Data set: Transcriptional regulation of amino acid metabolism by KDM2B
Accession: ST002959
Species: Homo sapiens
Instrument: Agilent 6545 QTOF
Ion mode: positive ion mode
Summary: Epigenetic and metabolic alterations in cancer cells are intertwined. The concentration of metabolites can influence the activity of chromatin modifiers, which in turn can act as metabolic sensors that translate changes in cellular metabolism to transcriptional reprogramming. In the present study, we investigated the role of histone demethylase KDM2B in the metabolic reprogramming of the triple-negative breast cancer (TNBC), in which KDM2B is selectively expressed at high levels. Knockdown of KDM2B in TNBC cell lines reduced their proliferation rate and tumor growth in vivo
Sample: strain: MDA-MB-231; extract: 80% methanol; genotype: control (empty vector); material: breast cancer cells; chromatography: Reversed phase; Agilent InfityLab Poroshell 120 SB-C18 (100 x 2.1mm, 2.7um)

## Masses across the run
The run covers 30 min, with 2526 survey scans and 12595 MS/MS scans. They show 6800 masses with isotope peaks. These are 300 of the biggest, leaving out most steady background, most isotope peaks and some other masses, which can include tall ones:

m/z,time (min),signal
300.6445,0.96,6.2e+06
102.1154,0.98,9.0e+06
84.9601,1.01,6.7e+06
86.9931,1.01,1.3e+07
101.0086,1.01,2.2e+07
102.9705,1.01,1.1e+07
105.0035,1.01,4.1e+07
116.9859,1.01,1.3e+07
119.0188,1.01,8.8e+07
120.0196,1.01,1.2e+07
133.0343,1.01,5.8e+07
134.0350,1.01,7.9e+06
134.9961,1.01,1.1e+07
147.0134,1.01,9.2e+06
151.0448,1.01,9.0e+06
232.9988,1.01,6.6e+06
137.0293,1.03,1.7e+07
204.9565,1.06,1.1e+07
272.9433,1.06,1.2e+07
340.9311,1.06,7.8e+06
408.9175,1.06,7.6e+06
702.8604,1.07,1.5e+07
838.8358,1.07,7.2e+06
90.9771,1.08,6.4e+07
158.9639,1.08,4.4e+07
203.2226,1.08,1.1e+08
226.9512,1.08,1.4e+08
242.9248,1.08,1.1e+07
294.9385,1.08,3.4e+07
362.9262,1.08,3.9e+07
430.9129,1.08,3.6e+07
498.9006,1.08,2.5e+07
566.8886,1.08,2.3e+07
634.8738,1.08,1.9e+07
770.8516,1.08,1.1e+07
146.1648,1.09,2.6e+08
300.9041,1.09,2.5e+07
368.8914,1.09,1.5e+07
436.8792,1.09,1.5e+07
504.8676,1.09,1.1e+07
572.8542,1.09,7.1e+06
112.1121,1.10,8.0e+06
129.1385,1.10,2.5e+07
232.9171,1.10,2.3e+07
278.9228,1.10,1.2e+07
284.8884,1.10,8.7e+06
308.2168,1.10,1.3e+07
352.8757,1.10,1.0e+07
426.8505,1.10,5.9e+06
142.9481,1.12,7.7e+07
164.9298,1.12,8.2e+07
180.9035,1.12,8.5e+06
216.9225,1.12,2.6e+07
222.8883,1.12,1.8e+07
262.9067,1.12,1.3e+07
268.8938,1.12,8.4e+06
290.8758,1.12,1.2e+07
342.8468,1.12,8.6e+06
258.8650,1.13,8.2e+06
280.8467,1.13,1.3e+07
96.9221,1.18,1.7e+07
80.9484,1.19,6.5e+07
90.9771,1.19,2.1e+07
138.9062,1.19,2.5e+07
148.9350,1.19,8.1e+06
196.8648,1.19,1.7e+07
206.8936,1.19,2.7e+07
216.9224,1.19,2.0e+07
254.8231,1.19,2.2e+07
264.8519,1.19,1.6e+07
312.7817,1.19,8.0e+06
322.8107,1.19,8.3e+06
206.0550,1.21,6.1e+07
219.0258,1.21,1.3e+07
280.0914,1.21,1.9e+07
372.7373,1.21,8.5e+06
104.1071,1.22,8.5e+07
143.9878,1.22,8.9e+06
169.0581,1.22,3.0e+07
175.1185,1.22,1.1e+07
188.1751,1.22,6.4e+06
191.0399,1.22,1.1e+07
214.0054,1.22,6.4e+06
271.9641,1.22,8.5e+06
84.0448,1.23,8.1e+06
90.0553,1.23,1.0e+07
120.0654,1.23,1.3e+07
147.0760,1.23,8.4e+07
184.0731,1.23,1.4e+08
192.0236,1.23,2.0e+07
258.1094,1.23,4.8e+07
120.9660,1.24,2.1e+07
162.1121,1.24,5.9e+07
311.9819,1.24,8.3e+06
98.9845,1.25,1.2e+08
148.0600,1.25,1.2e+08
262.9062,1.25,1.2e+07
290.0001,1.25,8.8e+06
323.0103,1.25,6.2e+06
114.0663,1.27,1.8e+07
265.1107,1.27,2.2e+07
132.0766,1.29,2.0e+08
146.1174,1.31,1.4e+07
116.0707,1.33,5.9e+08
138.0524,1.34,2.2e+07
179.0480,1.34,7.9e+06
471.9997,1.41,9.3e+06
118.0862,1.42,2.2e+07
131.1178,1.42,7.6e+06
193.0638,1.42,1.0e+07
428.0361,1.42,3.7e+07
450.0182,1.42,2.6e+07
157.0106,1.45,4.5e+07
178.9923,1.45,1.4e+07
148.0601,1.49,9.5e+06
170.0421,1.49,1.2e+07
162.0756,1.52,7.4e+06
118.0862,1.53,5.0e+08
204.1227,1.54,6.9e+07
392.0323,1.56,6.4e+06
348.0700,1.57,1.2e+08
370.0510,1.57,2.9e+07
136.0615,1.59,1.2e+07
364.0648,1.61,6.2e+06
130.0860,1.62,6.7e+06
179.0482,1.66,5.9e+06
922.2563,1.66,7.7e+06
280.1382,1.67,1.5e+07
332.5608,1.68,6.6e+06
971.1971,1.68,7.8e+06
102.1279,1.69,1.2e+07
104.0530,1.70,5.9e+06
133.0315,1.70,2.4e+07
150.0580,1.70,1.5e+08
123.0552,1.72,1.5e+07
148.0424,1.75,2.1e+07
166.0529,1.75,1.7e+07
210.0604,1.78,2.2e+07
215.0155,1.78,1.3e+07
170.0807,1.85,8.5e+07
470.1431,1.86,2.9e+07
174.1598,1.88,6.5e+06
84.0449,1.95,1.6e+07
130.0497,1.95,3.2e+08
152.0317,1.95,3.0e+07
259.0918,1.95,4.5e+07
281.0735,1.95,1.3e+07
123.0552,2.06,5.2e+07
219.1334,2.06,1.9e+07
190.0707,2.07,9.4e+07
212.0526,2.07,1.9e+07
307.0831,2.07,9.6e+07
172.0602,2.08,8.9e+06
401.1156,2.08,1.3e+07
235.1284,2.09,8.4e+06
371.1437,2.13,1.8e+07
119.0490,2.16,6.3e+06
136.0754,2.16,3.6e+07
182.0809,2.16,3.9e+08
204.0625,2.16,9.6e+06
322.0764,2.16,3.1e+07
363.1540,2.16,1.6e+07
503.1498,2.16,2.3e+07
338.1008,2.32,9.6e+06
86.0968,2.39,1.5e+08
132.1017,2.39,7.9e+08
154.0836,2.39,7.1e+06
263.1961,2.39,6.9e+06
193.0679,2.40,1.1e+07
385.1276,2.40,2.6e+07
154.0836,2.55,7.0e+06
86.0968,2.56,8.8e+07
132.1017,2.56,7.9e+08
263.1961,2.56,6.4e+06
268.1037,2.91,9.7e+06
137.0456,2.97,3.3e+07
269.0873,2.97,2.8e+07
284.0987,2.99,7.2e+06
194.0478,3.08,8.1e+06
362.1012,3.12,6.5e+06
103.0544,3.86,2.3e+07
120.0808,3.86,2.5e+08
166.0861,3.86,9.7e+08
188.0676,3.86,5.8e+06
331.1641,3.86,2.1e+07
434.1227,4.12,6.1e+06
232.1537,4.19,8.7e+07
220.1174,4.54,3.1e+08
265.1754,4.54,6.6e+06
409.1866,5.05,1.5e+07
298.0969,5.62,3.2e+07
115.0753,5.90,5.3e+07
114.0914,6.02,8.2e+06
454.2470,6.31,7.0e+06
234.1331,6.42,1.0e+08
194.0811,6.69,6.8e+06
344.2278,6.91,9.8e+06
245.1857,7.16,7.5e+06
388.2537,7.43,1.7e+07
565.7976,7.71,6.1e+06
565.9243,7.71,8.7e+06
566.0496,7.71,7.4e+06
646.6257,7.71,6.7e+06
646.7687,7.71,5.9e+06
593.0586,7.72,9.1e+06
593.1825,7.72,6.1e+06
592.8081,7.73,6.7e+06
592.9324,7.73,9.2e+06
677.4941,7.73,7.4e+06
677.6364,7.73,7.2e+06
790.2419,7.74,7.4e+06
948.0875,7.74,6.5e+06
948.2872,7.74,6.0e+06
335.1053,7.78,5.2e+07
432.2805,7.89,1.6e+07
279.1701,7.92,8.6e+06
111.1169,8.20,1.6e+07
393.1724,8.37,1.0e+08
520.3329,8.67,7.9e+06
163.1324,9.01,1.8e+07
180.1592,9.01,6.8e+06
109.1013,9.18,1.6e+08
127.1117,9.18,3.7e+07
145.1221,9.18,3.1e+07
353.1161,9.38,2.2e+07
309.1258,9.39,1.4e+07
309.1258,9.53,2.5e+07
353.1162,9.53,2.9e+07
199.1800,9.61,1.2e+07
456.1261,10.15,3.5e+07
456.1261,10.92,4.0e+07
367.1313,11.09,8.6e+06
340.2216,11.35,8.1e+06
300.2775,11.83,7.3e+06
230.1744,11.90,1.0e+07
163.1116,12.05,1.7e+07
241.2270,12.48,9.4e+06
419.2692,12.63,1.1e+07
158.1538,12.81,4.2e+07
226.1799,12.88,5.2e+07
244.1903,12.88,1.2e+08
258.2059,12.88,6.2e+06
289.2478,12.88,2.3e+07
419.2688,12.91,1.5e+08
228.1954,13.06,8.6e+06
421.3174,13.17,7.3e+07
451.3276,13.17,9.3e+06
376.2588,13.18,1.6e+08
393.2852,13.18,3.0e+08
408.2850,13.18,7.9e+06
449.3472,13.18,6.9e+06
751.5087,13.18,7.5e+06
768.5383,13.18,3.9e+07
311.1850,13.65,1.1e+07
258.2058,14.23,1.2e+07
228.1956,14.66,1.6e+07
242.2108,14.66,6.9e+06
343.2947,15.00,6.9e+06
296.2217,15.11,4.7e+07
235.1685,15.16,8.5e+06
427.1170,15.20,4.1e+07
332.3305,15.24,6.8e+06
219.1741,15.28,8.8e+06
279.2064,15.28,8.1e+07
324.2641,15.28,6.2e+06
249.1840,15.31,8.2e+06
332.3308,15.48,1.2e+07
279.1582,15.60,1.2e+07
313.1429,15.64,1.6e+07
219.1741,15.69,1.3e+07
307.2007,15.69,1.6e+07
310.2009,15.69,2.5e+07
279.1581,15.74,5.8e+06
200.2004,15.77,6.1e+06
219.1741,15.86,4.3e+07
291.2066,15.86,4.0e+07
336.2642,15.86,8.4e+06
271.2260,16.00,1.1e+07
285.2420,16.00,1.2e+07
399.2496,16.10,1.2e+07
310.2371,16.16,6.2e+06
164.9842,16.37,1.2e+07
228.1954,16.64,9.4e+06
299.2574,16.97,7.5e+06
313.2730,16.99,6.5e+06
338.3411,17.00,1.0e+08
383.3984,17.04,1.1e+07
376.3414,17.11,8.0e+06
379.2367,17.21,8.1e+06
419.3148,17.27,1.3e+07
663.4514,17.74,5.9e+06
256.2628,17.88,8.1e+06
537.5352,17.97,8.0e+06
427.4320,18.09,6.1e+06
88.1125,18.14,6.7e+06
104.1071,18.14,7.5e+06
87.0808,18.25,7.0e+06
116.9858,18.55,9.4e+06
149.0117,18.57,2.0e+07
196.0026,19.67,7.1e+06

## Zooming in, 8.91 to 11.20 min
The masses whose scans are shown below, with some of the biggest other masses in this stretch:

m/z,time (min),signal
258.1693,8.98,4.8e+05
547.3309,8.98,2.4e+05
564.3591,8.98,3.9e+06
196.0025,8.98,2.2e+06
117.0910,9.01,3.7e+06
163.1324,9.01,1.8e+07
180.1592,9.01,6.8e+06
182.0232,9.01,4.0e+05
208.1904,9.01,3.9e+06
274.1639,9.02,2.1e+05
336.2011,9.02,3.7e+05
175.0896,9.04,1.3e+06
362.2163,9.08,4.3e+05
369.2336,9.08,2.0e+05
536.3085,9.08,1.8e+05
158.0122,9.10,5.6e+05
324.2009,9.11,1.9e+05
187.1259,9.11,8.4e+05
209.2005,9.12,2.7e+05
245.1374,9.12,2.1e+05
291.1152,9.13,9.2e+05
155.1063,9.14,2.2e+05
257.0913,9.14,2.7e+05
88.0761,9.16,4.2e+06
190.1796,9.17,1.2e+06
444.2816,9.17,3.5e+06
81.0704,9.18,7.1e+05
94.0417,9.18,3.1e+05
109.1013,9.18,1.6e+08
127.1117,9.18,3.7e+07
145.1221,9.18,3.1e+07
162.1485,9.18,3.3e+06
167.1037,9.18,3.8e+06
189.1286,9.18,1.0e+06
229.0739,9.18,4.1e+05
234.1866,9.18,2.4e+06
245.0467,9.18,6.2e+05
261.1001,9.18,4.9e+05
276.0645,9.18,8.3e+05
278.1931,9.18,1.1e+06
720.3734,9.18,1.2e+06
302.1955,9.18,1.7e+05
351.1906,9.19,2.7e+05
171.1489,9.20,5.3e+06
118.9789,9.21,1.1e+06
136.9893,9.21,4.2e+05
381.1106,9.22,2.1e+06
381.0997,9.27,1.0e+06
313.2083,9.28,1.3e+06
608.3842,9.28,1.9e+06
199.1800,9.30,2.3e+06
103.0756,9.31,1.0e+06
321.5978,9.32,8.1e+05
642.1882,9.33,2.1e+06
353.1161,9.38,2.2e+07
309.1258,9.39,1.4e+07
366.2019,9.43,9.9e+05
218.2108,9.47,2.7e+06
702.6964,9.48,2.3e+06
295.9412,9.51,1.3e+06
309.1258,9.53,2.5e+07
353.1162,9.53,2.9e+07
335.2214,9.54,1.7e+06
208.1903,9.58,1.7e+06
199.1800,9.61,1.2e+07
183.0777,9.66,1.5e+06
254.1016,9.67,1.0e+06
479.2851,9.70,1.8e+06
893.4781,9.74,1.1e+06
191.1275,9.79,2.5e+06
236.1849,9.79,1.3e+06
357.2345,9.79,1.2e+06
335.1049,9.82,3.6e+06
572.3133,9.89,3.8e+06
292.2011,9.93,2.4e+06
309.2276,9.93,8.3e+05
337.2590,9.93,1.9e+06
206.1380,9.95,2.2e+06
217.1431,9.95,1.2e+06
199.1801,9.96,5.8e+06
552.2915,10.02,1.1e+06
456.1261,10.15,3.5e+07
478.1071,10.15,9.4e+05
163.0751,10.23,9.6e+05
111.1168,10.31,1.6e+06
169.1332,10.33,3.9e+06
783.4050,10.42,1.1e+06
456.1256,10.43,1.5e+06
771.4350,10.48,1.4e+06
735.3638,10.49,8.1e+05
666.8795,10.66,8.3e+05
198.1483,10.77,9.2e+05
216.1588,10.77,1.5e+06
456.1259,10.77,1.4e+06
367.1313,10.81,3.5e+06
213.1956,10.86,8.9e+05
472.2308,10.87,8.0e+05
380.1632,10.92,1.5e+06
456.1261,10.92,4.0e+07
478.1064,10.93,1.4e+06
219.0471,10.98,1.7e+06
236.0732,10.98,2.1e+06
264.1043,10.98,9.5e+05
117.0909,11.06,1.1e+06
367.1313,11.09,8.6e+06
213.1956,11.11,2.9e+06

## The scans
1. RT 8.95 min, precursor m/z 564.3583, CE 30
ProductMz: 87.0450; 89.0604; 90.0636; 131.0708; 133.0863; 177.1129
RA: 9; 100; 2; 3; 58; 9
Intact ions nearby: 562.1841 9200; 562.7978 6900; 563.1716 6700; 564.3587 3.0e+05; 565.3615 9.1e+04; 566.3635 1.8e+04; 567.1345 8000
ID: Neutral formula C24H50O13 ([M+NH4]+); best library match dodecaethylene glycol, SMILES C(COCCOCCOCCOCCO)OCCOCCOCCOCCOCCOCCOCCO. Class: Organooxygen compounds.
Peak assignments: 177.1129: C8H17O4+ from *CCOCCOCCOCCO; 133.0863: C6H13O3+ from *CCOCCOCCO; 131.0708: C6H11O3+; 89.0604: C4H9O2+ from *CCOCCO; 87.0450: C4H7O2+

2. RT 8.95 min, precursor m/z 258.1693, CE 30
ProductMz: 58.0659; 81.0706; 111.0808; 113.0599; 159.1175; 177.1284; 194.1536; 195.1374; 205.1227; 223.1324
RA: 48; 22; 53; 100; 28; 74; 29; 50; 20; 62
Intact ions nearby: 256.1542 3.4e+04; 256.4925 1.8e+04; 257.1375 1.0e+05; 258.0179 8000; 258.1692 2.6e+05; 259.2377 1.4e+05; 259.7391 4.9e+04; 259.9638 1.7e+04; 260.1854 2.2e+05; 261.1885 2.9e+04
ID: Composition C13H24NO4+; not identified further. (p = 0.93).
Peak assignments: 205.1227: C13H17O2+ (2 H2O + NH3 lost); 194.1536: C12H20NO+ (CH2O2 + H2O lost); 177.1284: C12H17O+; 159.1175: C12H15+; 113.0599: C6H9O2+ (C7H15NO2 lost); 111.0808: C7H11O+ (C6H13NO3 lost); 81.0706: C6H9+ (C7H15NO4 lost)

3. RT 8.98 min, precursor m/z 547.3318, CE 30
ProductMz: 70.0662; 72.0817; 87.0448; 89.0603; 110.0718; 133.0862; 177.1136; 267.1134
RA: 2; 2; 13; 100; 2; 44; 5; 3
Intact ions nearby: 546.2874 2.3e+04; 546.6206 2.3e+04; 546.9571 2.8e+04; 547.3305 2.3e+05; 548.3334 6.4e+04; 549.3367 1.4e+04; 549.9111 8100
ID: Comes out with scan 1, and the two masses fit one molecule, C24H50O13, as [M+NH4]+ there and [M+H]+ here. Likely dodecaethylene glycol, OCCOCCOCCOCCOCCOCCOCCOCCOCCOCCOCCOCCO (C24H50O13, [M+H]+). (p = 0.84). Class: Organooxygen compounds.
Peak assignments: 177.1136: C8H17O4+ from *CCOCCOCCOCCO; 133.0862: C6H13O3+ from *CCOCCOCCO; 89.0603: C4H9O2+ from *CCOCCO; 87.0448: C4H7O2+
Possible structures for C24H50O13 [M+H]+ (probability): dodecaethylene glycol, OCCOCCOCCOCCOCCOCCOCCOCCOCCOCCOCCOCCO: 0.84; other: 0.16

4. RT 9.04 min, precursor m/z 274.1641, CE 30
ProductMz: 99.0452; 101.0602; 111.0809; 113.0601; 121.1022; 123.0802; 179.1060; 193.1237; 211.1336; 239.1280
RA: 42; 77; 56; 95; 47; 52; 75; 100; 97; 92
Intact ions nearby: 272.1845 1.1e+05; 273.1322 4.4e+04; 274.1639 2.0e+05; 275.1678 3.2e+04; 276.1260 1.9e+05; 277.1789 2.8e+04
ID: Likely formula C13H20O5 ([M+NH4]+, ion C13H24NO5+). A better scan would help confirm this. (p = 0.92).
Peak assignments: 239.1280: C13H19O4+ (H2O + NH3 lost); 211.1336: C12H19O3+ (CH5NO2 lost); 193.1237: C12H17O2+; 123.0802: C8H11O+ (C5H13NO4 lost); 121.1022: C9H13+ (C4H11NO5 lost); 113.0601: C6H9O2+ (C7H15NO3 lost); 111.0809: C7H11O+ (C6H13NO4 lost); 101.0602: C5H9O2+ (C8H15NO3 lost); 99.0452: C5H7O2+ (C8H17NO3 lost)

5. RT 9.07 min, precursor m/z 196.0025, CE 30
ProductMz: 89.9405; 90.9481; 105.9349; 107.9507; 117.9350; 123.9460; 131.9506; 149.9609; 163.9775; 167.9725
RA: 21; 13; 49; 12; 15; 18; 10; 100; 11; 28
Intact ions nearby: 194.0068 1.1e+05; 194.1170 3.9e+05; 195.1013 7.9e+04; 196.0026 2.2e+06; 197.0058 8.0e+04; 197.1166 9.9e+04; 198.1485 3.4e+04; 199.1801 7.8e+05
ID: Reads as inorganic or metal-containing ion. (p = 0.80)

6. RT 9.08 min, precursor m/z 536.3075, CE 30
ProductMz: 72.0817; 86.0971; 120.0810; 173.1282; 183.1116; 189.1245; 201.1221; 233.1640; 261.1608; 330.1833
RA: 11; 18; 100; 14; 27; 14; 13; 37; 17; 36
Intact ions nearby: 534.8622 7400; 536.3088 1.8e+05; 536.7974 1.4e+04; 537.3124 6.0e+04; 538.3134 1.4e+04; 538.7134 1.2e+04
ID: Fragments with one fitting formula: 120.0810 C8H10N+, 86.0971 C5H12N+. Possible markers: 120.0810 (phenylalanine immonium), 86.0971 (leucine or isoleucine immonium). No formula scored well. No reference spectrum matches.

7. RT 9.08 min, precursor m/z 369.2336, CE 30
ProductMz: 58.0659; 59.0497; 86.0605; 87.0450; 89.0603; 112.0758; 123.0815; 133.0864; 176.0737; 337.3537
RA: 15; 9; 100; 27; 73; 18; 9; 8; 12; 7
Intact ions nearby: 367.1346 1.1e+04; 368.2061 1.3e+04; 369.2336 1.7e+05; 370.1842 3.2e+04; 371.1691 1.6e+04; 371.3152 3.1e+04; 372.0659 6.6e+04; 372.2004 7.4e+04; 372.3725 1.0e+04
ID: Fragments with one fitting formula: 133.0864 C6H13O3+, 112.0758 C6H10NO+, 89.0603 C4H9O2+, 86.0605 C4H8NO+, 59.0497 C3H7O+. Possible markers: 89.0603 (polyethylene glycol unit). No formula scored well. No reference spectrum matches.

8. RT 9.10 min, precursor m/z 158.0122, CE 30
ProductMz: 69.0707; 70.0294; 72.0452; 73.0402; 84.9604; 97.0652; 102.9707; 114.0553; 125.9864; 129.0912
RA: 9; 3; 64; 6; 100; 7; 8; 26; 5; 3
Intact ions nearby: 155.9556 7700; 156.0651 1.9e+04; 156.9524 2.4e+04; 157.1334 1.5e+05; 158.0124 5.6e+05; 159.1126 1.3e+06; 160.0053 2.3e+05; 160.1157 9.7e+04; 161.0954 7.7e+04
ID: No formula scored well. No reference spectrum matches.

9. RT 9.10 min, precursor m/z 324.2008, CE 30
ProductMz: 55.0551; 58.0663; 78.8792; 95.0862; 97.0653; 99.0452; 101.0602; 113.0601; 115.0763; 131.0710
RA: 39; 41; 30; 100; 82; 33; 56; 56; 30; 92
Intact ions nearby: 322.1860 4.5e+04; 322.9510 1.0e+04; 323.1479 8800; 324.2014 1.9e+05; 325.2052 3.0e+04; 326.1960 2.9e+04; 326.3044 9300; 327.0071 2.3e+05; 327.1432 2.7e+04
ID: Composition C14H30NO7+; not identified further. (p = 0.93).
Peak assignments: 131.0710: C6H11O3+ (C8H19NO4 lost); 115.0763: C6H11O2+; 113.0601: C6H9O2+; 101.0602: C5H9O2+; 99.0452: C5H7O2+; 97.0653: C6H9O+; 95.0862: C7H11+; 55.0551: C4H7+

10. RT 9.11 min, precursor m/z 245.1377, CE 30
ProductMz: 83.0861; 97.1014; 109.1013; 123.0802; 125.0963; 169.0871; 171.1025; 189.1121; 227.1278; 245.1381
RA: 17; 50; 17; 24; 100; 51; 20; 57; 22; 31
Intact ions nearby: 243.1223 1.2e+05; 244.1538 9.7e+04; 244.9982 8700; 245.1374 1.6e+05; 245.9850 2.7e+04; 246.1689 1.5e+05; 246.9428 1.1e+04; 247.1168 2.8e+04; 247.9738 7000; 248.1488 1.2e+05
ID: Composition C12H21O5+; not identified further. (p = 0.98).
Peak assignments: 245.1381: C12H21O5+ precursor; 227.1278: C12H19O4+ (H2O lost); 189.1121: C9H17O4+ (C3H4O lost); 171.1025: C9H15O3+ (C3H6O2 lost); 169.0871: C9H13O3+ (C3H8O2 lost); 125.0963: C8H13O+ (C4H8O4 lost); 123.0802: C8H11O+ (C4H10O4 lost); 109.1013: C8H13+ (C4H8O5 lost); 97.1014: C7H13+ (C5H8O5 lost); 83.0861: C6H11+ (C6H10O5 lost)

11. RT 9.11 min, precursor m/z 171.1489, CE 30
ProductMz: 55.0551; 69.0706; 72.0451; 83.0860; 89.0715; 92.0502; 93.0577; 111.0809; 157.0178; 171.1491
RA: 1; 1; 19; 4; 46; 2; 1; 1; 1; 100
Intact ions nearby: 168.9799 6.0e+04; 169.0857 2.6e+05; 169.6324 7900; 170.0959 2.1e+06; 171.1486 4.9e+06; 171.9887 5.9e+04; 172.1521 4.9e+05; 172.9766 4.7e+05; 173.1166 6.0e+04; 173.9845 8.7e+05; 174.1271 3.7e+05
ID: [M+H]+ of C9H18N2O; best candidate, uncertain: 3-Cyclohexyl-1,1-dimethylurea, CN(C)C(=O)NC1CCCCC1. (p = 0.66).
Peak assignments: 171.1491: C9H19N2O+ precursor; 89.0715: C3H9N2O+ (C6H10 lost); 83.0860: C6H11+ (C3H8N2O lost); 72.0451: C3H6NO+ (C6H13N lost)
Possible structures for C9H18N2O [M+H]+ (probability): 3-Cyclohexyl-1,1-dimethylurea, CN(C)C(=O)NC1CCCCC1: 0.66; other: 0.34

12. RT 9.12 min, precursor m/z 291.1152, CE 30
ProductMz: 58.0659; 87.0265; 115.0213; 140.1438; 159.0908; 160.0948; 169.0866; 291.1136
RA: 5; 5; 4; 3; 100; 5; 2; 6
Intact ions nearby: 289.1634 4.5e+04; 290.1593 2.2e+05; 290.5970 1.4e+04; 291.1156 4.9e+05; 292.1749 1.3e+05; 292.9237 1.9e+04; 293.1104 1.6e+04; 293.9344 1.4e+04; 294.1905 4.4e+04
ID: Best ion formula, uncertain: C15H19N2O2S+. Another ion of the same compound would help confirm this.

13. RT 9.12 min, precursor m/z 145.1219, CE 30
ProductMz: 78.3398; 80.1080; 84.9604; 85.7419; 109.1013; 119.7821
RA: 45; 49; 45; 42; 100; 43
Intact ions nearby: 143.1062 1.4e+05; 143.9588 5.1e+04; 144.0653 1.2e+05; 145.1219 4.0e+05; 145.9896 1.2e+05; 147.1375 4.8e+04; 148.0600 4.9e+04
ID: Likely formula C8H16O2 ([M+H]+, ion C8H17O2+). Much of the strong signal is not assigned to this ion.

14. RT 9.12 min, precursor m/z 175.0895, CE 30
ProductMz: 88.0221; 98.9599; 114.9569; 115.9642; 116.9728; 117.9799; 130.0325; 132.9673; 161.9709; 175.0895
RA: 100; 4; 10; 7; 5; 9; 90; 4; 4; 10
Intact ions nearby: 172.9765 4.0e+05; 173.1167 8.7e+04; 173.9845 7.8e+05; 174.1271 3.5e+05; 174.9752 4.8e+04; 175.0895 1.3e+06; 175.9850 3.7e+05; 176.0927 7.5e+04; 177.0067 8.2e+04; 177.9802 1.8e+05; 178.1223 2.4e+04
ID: Likely formula C7H14N2OS ([M+H]+, ion C7H15N2OS+). (p = 0.89).
Peak assignments: 175.0895: C7H15N2OS+ precursor; 130.0325: C5H8NOS+ (C2H7N lost); 88.0221: C3H6NS+ (C4H9NO lost)
Possible structures for C7H14N2OS [M+H]+ (probability): N,N-dimethylmorpholine-4-carbothioamide, CN(C)C(=S)N1CCOCC1: 0.37; other: 0.63

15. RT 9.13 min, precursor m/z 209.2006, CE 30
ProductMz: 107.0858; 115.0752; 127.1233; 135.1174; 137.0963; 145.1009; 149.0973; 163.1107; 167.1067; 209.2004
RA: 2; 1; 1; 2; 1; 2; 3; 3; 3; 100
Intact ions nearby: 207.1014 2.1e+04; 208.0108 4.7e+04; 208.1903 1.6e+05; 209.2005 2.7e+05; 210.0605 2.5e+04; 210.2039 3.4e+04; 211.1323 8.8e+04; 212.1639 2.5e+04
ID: Best ion formula, uncertain: C13H25N2+. This spectrum alone may not be enough to confirm it.

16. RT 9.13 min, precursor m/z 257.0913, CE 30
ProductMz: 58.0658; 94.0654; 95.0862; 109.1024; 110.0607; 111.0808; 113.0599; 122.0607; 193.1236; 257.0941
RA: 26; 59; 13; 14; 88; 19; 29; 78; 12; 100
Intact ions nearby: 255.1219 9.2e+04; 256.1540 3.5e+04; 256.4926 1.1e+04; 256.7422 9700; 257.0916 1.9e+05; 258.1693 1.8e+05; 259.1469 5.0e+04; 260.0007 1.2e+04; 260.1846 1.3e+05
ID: Best ion formula, uncertain: C14H13N2O3+. (p = 0.77).
Peak assignments: 257.0941: C14H13N2O3+ precursor; 122.0607: C7H8NO+ (C7H5NO2 lost); 113.0599: C6H9O2+ (C8H4N2O lost); 110.0607: C6H8NO+ (C8H5NO2 lost); 94.0654: C6H8N+ (C8H5NO3 lost)

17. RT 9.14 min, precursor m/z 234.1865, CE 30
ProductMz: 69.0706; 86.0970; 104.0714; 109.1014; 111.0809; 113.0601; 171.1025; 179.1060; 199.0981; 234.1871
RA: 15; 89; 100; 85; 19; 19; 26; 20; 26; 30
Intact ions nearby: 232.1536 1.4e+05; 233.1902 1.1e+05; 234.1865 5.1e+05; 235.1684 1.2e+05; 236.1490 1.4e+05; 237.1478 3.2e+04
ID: Fragments with one fitting formula: 111.0809 C7H11O+, 109.1014 C8H13+, 86.0970 C5H12N+, 69.0706 C5H9+. Possible markers: 86.0970 (leucine or isoleucine immonium). No formula scored well. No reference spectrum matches.

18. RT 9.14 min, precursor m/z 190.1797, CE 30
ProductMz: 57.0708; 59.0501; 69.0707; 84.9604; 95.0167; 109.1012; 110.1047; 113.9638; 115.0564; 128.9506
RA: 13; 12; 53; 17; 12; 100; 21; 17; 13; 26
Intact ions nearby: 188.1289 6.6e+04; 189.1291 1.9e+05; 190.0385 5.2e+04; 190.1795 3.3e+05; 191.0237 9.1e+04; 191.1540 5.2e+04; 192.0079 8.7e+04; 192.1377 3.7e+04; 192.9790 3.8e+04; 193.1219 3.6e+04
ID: Likely formula C10H20O2 ([M+NH4]+, ion C10H24NO2+). (p = 0.97).
Peak assignments: 109.1012: C8H13+; 69.0707: C5H9+; 59.0501: C3H7O+ (C7H17NO lost); 57.0708: C4H9+ (C6H15NO2 lost)

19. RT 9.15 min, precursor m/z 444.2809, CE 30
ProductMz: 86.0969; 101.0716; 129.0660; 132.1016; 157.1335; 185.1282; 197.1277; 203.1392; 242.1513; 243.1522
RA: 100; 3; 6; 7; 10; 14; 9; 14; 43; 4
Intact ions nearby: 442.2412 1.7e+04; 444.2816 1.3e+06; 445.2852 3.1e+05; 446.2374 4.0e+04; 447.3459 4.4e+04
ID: Likely formula C20H37N5O6 ([M+H]+, ion C20H38N5O6+). (p = 1.00).
Peak assignments: 242.1513: C11H20N3O3+; 203.1392: C9H19N2O3+; 185.1282: C9H17N2O2+; 157.1335: C8H17N2O+; 132.1016: C6H14NO2+; 129.0660: C5H9N2O2+; 86.0969: C5H12N+

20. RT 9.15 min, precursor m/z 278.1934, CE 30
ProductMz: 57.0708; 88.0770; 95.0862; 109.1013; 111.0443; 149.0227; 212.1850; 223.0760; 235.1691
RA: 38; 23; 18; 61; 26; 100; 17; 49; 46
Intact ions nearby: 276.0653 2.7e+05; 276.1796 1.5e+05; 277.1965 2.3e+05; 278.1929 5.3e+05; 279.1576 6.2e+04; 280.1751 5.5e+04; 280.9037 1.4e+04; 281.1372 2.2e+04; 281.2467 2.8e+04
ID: Fragments with one fitting formula: 109.1013 C8H13+, 95.0862 C7H11+. No formula scored well. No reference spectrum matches.

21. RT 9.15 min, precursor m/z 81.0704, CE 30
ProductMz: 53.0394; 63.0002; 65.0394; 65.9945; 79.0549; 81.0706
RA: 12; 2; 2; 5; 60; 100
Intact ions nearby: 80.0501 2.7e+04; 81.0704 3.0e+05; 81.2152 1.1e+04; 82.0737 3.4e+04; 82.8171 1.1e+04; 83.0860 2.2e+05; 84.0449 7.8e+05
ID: Precursor loses C2H4 to 53.0394. Fragments with one fitting formula: 79.0549 C6H7+. No formula scored well. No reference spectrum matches.

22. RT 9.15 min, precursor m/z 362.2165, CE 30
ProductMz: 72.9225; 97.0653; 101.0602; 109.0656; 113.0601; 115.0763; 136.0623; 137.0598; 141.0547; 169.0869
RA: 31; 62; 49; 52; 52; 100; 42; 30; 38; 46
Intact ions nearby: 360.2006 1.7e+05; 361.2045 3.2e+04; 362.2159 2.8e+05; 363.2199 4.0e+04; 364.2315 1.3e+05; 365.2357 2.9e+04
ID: Best ion formula, uncertain: C17H32NO7+. (p = 0.86).
Peak assignments: 169.0869: C9H13O3+ (C8H19NO4 lost); 141.0547: C7H9O3+; 137.0598: C8H9O2+; 115.0763: C6H11O2+; 113.0601: C6H9O2+; 109.0656: C7H9O+; 101.0602: C5H9O2+; 97.0653: C6H9O+

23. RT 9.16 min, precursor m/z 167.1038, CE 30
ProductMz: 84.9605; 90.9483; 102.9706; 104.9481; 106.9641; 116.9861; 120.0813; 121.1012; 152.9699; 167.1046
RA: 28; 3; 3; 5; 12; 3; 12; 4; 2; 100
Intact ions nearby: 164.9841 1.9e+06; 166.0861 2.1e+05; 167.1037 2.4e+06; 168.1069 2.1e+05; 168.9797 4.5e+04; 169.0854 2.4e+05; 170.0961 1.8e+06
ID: Appears at about the same time as scan 13, and together they fit one molecule, C8H16O2, as [M+H]+ there and [M+Na]+ here. Without that clue: Fragments with one fitting formula: 120.0813 C8H10N+. Possible markers: 120.0813 (phenylalanine immonium). No formula scored well. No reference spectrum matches.

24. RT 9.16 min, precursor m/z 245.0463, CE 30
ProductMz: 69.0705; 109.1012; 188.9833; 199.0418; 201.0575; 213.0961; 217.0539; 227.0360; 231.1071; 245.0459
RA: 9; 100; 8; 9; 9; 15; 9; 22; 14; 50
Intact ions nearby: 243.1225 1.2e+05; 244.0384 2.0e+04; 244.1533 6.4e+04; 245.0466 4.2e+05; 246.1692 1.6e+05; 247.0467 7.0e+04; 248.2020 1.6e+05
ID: Precursor loses H2O to 227.0360. Fragments with one fitting formula: 109.1012 C8H13+. Formula candidates: C10H13O5S+, score 0.34. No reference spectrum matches.

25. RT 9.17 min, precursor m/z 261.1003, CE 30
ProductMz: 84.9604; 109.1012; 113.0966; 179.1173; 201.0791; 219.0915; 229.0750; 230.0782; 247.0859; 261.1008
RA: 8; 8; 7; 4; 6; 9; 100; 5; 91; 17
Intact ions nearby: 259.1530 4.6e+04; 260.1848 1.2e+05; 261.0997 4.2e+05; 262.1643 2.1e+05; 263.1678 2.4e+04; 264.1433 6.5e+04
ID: Precursor loses CH4O to 229.0750. Fragments with one fitting formula: 113.0966 C7H13O+, 109.1012 C8H13+. No formula scored well. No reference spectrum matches.

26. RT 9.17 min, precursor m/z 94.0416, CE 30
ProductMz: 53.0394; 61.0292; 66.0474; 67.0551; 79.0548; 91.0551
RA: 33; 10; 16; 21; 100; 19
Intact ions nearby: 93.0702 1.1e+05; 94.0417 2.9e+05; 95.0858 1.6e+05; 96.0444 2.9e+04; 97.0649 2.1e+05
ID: Precursor loses CO to 66.0474. No formula scored well. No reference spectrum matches.

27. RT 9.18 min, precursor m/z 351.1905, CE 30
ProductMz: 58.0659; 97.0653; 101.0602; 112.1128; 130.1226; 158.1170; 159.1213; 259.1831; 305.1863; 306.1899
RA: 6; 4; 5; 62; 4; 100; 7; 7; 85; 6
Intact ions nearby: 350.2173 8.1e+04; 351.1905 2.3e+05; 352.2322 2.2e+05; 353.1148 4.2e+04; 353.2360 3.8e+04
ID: Likely formula C18H26N2O5 ([M+H]+, ion C18H27N2O5+). (p = 1.00). Class: Carboxylic acids and derivatives.
Peak assignments: 305.1863: C17H25N2O3+ (CH2O2 lost); 130.1226: C7H16NO+; 112.1128: C7H14N+; 101.0602: C5H9O2+; 97.0653: C6H9O+; 58.0659: C3H8N+
Possible structures for C18H26N2O5 [M+H]+ (probability): CC(C)CC(NC(C)C(=O)NC(Cc1ccccc1)C(=O)O)C(=O)O: 0.45; CC(C)CC(NC(C)C(=O)O)C(=O)NC(Cc1ccccc1)C(=O)O: 0.12; CCC(C)C(NC(C)C(=O)NC(Cc1ccccc1)C(=O)O)C(=O)O (in silico): 0.05; other: 0.38

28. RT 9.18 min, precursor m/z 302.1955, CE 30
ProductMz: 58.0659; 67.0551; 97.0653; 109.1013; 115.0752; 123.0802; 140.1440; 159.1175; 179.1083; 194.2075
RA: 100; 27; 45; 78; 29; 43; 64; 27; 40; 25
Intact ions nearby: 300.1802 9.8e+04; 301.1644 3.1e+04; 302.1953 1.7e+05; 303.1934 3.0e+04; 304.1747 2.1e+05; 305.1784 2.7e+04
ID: Composition C15H28NO5+; not identified further. (p = 0.99). Class: Prenol lipids.
Peak assignments: 159.1175: C12H15+; 140.1440: C9H18N+ (C6H10O5 lost); 123.0802: C8H11O+ (C7H17NO4 lost); 115.0752: C6H11O2+ (C9H17NO3 lost); 109.1013: C8H13+ (C7H15NO5 lost); 97.0653: C6H9O+; 67.0551: C5H7+; 58.0659: C3H8N+

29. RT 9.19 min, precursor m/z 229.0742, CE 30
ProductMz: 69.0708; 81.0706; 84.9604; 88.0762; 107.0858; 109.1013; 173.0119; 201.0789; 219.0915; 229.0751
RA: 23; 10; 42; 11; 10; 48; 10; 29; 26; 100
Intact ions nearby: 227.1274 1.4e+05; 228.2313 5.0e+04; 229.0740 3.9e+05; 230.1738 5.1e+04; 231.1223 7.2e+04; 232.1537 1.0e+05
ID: Precursor loses C4H8 to 173.0119. Fragments with one fitting formula: 109.1013 C8H13+, 107.0858 C8H11+, 88.0762 C4H10NO+, 81.0706 C6H9+. No formula scored well. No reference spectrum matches.

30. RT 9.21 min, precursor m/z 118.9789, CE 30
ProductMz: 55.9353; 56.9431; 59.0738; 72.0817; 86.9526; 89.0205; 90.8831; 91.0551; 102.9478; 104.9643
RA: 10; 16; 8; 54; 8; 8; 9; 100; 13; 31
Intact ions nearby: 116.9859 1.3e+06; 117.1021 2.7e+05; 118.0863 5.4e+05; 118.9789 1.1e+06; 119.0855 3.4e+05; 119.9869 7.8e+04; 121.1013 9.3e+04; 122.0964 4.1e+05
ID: Reads as inorganic or metal-containing ion. A better scan would help confirm this. (p = 0.78)

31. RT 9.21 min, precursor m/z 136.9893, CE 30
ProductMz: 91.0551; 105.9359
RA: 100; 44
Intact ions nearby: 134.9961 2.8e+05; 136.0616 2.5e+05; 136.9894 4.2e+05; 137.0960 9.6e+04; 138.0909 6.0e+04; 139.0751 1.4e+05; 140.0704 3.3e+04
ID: Reads as iron adduct ion (FeC2H9O3+). A better scan would help confirm this. (p = 0.93)

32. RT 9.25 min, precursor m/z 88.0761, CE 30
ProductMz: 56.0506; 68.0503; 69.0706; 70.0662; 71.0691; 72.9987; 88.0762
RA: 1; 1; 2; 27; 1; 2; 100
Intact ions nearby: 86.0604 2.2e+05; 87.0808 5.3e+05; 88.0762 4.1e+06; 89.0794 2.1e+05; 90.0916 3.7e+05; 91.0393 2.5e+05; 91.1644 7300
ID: Precursor loses H2O to 70.0662. No formula scored well. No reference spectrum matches.

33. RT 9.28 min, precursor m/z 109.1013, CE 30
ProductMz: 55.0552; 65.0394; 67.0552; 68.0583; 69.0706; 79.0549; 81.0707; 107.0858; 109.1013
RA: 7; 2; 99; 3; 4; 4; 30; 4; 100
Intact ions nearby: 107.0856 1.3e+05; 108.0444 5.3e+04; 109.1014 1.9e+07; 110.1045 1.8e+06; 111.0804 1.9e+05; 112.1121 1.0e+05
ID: Composition C8H13+; not identified further. (p = 1.00).
Peak assignments: 109.1013: C8H13+ precursor; 81.0707: C6H9+ (C2H4 lost); 79.0549: C6H7+ (C2H6 lost); 69.0706: C5H9+ (C3H4 lost); 67.0552: C5H7+ (C3H6 lost); 55.0552: C4H7+ (C4H6 lost)

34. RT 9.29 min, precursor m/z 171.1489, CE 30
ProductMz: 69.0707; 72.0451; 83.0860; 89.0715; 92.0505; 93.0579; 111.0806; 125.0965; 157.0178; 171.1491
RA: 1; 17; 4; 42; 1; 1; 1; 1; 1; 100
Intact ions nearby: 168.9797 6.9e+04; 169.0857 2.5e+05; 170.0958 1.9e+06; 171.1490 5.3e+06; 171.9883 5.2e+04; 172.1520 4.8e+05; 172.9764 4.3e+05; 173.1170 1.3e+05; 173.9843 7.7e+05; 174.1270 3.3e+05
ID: [M+H]+ of C9H18N2O; best candidate, uncertain: 3-Cyclohexyl-1,1-dimethylurea, CN(C)C(=O)NC1CCCCC1. (p = 0.66).
Peak assignments: 171.1491: C9H19N2O+ precursor; 89.0715: C3H9N2O+ (C6H10 lost); 83.0860: C6H11+ (C3H8N2O lost); 72.0451: C3H6NO+ (C6H13N lost)
Possible structures for C9H18N2O [M+H]+ (probability): 3-Cyclohexyl-1,1-dimethylurea, CN(C)C(=O)NC1CCCCC1: 0.66; other: 0.34

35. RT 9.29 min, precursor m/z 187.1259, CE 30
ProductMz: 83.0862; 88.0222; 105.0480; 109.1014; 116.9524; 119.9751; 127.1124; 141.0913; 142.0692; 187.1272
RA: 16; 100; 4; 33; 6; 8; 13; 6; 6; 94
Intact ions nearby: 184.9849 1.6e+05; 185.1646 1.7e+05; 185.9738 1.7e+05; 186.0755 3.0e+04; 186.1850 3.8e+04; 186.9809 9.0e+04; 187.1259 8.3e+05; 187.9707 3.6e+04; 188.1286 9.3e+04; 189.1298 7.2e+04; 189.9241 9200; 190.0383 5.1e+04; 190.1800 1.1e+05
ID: [M+H]+ of C9H18N2S; best candidate, uncertain: 3-cyclohexyl-1,1-dimethylthiourea, CN(C)C(=S)NC1CCCCC1. (p = 0.59).
Peak assignments: 187.1272: C9H19N2S+ precursor; 142.0692: C7H12NS+ (C2H7N lost); 109.1014: C8H13+ (CH6N2S lost); 105.0480: C3H9N2S+ (C6H10 lost); 88.0222: C3H6NS+ (C6H13N lost); 83.0862: C6H11+ (C3H8N2S lost)
Possible structures for C9H18N2S [M+H]+ (probability): 3-cyclohexyl-1,1-dimethylthiourea, CN(C)C(=S)NC1CCCCC1: 0.59; other: 0.41

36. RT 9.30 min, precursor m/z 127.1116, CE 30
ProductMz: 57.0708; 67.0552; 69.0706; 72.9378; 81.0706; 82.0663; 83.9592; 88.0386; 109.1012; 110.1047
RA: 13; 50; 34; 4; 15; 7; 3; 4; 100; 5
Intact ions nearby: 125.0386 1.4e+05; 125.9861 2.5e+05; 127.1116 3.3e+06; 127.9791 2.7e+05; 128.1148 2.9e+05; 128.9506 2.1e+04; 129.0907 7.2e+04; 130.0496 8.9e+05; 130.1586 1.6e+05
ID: Likely formula C8H14O ([M+H]+, ion C8H15O+). (p = 0.94). Class: Organooxygen compounds.
Peak assignments: 109.1012: C8H13+ (H2O lost); 81.0706: C6H9+ (C2H6O lost); 69.0706: C5H9+ (C3H6O lost); 67.0552: C5H7+ (C3H8O lost); 57.0708: C4H9+ (C4H6O lost)
Possible structures for C8H14O [M+H]+ (probability): sulcatone, CC(=O)CCC=C(C)C: 0.44; 5-Octen-2-one, CCC=CCCC(C)=O: 0.05; 3,5-dimethylcyclohexanone, CC1CC(=O)CC(C)C1: 0.04; 5-Methyl-5-hepten-2-one, CC=C(C)CCC(C)=O: 0.03; other: 0.44

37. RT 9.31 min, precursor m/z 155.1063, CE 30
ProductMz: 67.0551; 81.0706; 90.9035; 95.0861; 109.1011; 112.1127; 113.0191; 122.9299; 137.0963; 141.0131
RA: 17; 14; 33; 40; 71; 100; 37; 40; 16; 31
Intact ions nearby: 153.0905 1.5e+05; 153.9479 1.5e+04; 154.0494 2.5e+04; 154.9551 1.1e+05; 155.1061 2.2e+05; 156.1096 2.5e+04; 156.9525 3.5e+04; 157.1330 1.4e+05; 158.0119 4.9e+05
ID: Likely formula C9H14O2 ([M+H]+, ion C9H15O2+). Much of the strong signal is not assigned to this ion.

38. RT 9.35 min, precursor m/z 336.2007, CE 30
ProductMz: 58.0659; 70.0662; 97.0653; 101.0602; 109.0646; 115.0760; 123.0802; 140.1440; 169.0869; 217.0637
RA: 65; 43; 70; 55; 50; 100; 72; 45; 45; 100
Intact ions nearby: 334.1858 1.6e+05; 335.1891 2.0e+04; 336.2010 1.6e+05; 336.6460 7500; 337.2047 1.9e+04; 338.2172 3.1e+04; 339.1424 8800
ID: Composition C15H30NO7+; not identified further. A better scan would help confirm this. (p = 0.92).
Peak assignments: 169.0869: C9H13O3+; 123.0802: C8H11O+; 115.0760: C6H11O2+; 109.0646: C7H9O+; 101.0602: C5H9O2+; 97.0653: C6H9O+

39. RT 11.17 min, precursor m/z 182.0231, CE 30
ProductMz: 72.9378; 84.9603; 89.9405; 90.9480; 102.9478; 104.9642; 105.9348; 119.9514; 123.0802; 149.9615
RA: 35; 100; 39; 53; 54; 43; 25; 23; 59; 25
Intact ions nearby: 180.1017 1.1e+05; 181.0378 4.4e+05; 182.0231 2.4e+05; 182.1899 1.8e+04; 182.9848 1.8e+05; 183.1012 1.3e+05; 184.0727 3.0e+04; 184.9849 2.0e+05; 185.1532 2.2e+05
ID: Reads as inorganic or metal-containing ion. (p = 0.80)

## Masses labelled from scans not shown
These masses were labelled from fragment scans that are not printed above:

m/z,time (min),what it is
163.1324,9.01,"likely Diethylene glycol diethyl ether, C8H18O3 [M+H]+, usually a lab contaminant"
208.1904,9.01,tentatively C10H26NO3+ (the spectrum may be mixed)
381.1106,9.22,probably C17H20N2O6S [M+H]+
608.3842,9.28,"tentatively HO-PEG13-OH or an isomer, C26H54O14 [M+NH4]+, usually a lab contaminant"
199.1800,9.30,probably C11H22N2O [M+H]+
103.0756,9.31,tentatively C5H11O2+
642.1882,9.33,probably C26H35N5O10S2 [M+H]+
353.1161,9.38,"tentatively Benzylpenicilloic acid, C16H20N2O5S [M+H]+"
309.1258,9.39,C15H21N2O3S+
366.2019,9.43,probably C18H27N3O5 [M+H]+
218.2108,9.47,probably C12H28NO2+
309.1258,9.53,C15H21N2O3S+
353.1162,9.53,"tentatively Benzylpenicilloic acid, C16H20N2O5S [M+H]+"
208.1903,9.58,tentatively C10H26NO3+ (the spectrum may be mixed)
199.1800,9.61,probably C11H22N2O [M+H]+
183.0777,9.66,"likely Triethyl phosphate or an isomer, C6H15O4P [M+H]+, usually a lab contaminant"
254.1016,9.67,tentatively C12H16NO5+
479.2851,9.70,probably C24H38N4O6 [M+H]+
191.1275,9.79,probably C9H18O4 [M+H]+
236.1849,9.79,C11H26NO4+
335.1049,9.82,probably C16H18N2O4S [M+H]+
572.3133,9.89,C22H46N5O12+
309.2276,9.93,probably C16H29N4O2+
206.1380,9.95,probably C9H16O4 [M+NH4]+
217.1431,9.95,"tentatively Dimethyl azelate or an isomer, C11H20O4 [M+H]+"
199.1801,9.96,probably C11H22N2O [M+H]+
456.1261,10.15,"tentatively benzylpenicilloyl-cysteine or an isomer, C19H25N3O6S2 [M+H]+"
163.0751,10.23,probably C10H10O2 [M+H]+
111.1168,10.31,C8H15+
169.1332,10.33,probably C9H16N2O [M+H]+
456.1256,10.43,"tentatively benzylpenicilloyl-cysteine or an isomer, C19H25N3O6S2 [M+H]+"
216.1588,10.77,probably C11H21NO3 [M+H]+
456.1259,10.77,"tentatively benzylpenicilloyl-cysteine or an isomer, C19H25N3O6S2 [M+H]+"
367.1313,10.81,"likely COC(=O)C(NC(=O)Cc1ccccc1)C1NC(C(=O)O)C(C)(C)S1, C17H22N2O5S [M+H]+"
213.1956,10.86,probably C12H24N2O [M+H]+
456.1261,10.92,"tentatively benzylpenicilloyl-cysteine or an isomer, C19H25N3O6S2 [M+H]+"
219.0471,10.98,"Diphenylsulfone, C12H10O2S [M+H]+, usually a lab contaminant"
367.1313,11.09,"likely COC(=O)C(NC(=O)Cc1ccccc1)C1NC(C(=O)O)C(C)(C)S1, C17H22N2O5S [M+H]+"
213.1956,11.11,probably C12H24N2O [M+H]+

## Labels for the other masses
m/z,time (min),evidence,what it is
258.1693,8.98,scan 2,C13H24NO4+
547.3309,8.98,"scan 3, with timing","probably [M+H]+ of the molecule that gives 564.3591 (putatively dodecaethylene glycol), usually a lab contaminant"
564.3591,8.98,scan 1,"putatively dodecaethylene glycol, C24H50O13 [M+NH4]+, usually a lab contaminant"
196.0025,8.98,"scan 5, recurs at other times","probably an inorganic or metal-containing ion (perhaps background, or a peak's tail)"
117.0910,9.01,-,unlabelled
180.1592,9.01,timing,"probably [M+NH4]+ of the molecule that gives 163.1324 (likely Diethylene glycol diethyl ether), usually a lab contaminant"
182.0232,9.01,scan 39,probably an inorganic or metal-containing ion
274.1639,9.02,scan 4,probably C13H20O5 [M+NH4]+
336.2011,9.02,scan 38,probably C15H30NO7+
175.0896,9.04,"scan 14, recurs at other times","probably C7H14N2OS [M+H]+ (perhaps background, or a peak's tail)"
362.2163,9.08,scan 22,tentatively C17H32NO7+
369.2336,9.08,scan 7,unlabelled
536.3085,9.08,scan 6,unlabelled
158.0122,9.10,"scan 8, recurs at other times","unlabelled (perhaps background, or a peak's tail)"
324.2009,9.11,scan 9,C14H30NO7+
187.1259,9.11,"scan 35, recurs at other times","tentatively 3-cyclohexyl-1,1-dimethylthiourea, C9H18N2S [M+H]+ (perhaps background, or a peak's tail)"
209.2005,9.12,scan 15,tentatively C13H25N2+
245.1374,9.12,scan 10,C12H21O5+
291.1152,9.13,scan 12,tentatively C15H19N2O2S+
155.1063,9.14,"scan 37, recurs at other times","probably C9H14O2 [M+H]+ (the spectrum may be mixed) (perhaps background, or a peak's tail)"
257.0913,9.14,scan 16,tentatively C14H13N2O3+
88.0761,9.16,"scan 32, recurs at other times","unlabelled (perhaps background, or a peak's tail)"
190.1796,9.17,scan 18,probably C10H20O2 [M+NH4]+
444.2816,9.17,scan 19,probably C20H37N5O6 [M+H]+
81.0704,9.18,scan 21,unlabelled
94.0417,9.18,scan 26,unlabelled
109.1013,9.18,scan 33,C8H13+
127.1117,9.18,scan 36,probably C8H14O [M+H]+
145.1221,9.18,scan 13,probably C8H16O2 [M+H]+ (the spectrum may be mixed)
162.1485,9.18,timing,probably [M+NH4]+ of the molecule that gives 145.1221 (C8H16O2)
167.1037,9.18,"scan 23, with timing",probably [M+Na]+ of the molecule that gives 145.1221 (C8H16O2)
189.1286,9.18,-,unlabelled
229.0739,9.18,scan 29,unlabelled
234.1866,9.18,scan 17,unlabelled
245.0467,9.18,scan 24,unlabelled
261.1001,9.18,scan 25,unlabelled
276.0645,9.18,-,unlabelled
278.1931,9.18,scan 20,unlabelled
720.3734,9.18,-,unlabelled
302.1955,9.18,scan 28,C15H28NO5+
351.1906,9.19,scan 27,probably C18H26N2O5 [M+H]+
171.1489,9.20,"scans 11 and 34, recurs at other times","tentatively 3-Cyclohexyl-1,1-dimethylurea, C9H18N2O [M+H]+ (perhaps background, or a peak's tail)"
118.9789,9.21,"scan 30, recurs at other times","probably an inorganic or metal-containing ion (perhaps background, or a peak's tail)"
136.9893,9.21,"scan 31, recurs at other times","probably an iron adduct ion (perhaps background, or a peak's tail)"
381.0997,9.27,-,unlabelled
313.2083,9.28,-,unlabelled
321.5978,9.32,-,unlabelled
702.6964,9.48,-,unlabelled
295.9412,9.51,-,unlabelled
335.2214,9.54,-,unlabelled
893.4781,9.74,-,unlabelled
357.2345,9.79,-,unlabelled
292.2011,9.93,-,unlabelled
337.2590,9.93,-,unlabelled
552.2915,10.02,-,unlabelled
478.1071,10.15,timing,probably [M+Na]+ of the molecule that gives 456.1261 (tentatively benzylpenicilloyl-cysteine or an isomer)
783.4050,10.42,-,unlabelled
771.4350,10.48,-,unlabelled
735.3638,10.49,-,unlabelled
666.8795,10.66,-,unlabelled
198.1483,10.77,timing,probably [M+H-H2O]+ of the molecule that gives 216.1588 (C11H21NO3)
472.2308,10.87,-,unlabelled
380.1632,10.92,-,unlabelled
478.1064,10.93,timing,probably [M+Na]+ of the molecule that gives 456.1261 (tentatively benzylpenicilloyl-cysteine or an isomer)
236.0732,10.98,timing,"probably [M+NH4]+ of the molecule that gives 219.0471 (Diphenylsulfone), usually a lab contaminant"
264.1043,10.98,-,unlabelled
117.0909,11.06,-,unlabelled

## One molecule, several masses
- At 8.98 min, 2 masses probably come from one molecule, putatively dodecaethylene glycol (C24H50O13), usually a lab contaminant: 564.3591 [M+NH4]+ and 547.3309 [M+H]+.
- At 9.01 min, 2 masses probably come from one molecule, likely Diethylene glycol diethyl ether (C8H18O3), usually a lab contaminant: 163.1324 [M+H]+ and 180.1592 [M+NH4]+.
- At 9.18 min, 3 masses probably come from one molecule, C8H16O2: 145.1221 [M+H]+, 167.1037 [M+Na]+ and 162.1485 [M+NH4]+.
- At 10.15 min, 2 masses probably come from one molecule, tentatively benzylpenicilloyl-cysteine or an isomer (C19H25N3O6S2): 456.1261 [M+H]+ and 478.1071 [M+Na]+.
- At 10.77 min, 2 masses probably come from one molecule, C11H21NO3: 216.1588 [M+H]+ and 198.1483 [M+H-H2O]+.
- At 10.92 min, 2 masses probably come from one molecule, tentatively benzylpenicilloyl-cysteine or an isomer (C19H25N3O6S2): 456.1261 [M+H]+ and 478.1064 [M+Na]+.
- At 10.98 min, 2 masses probably come from one molecule, Diphenylsulfone (C12H10O2S), usually a lab contaminant: 219.0471 [M+H]+ and 236.0732 [M+NH4]+.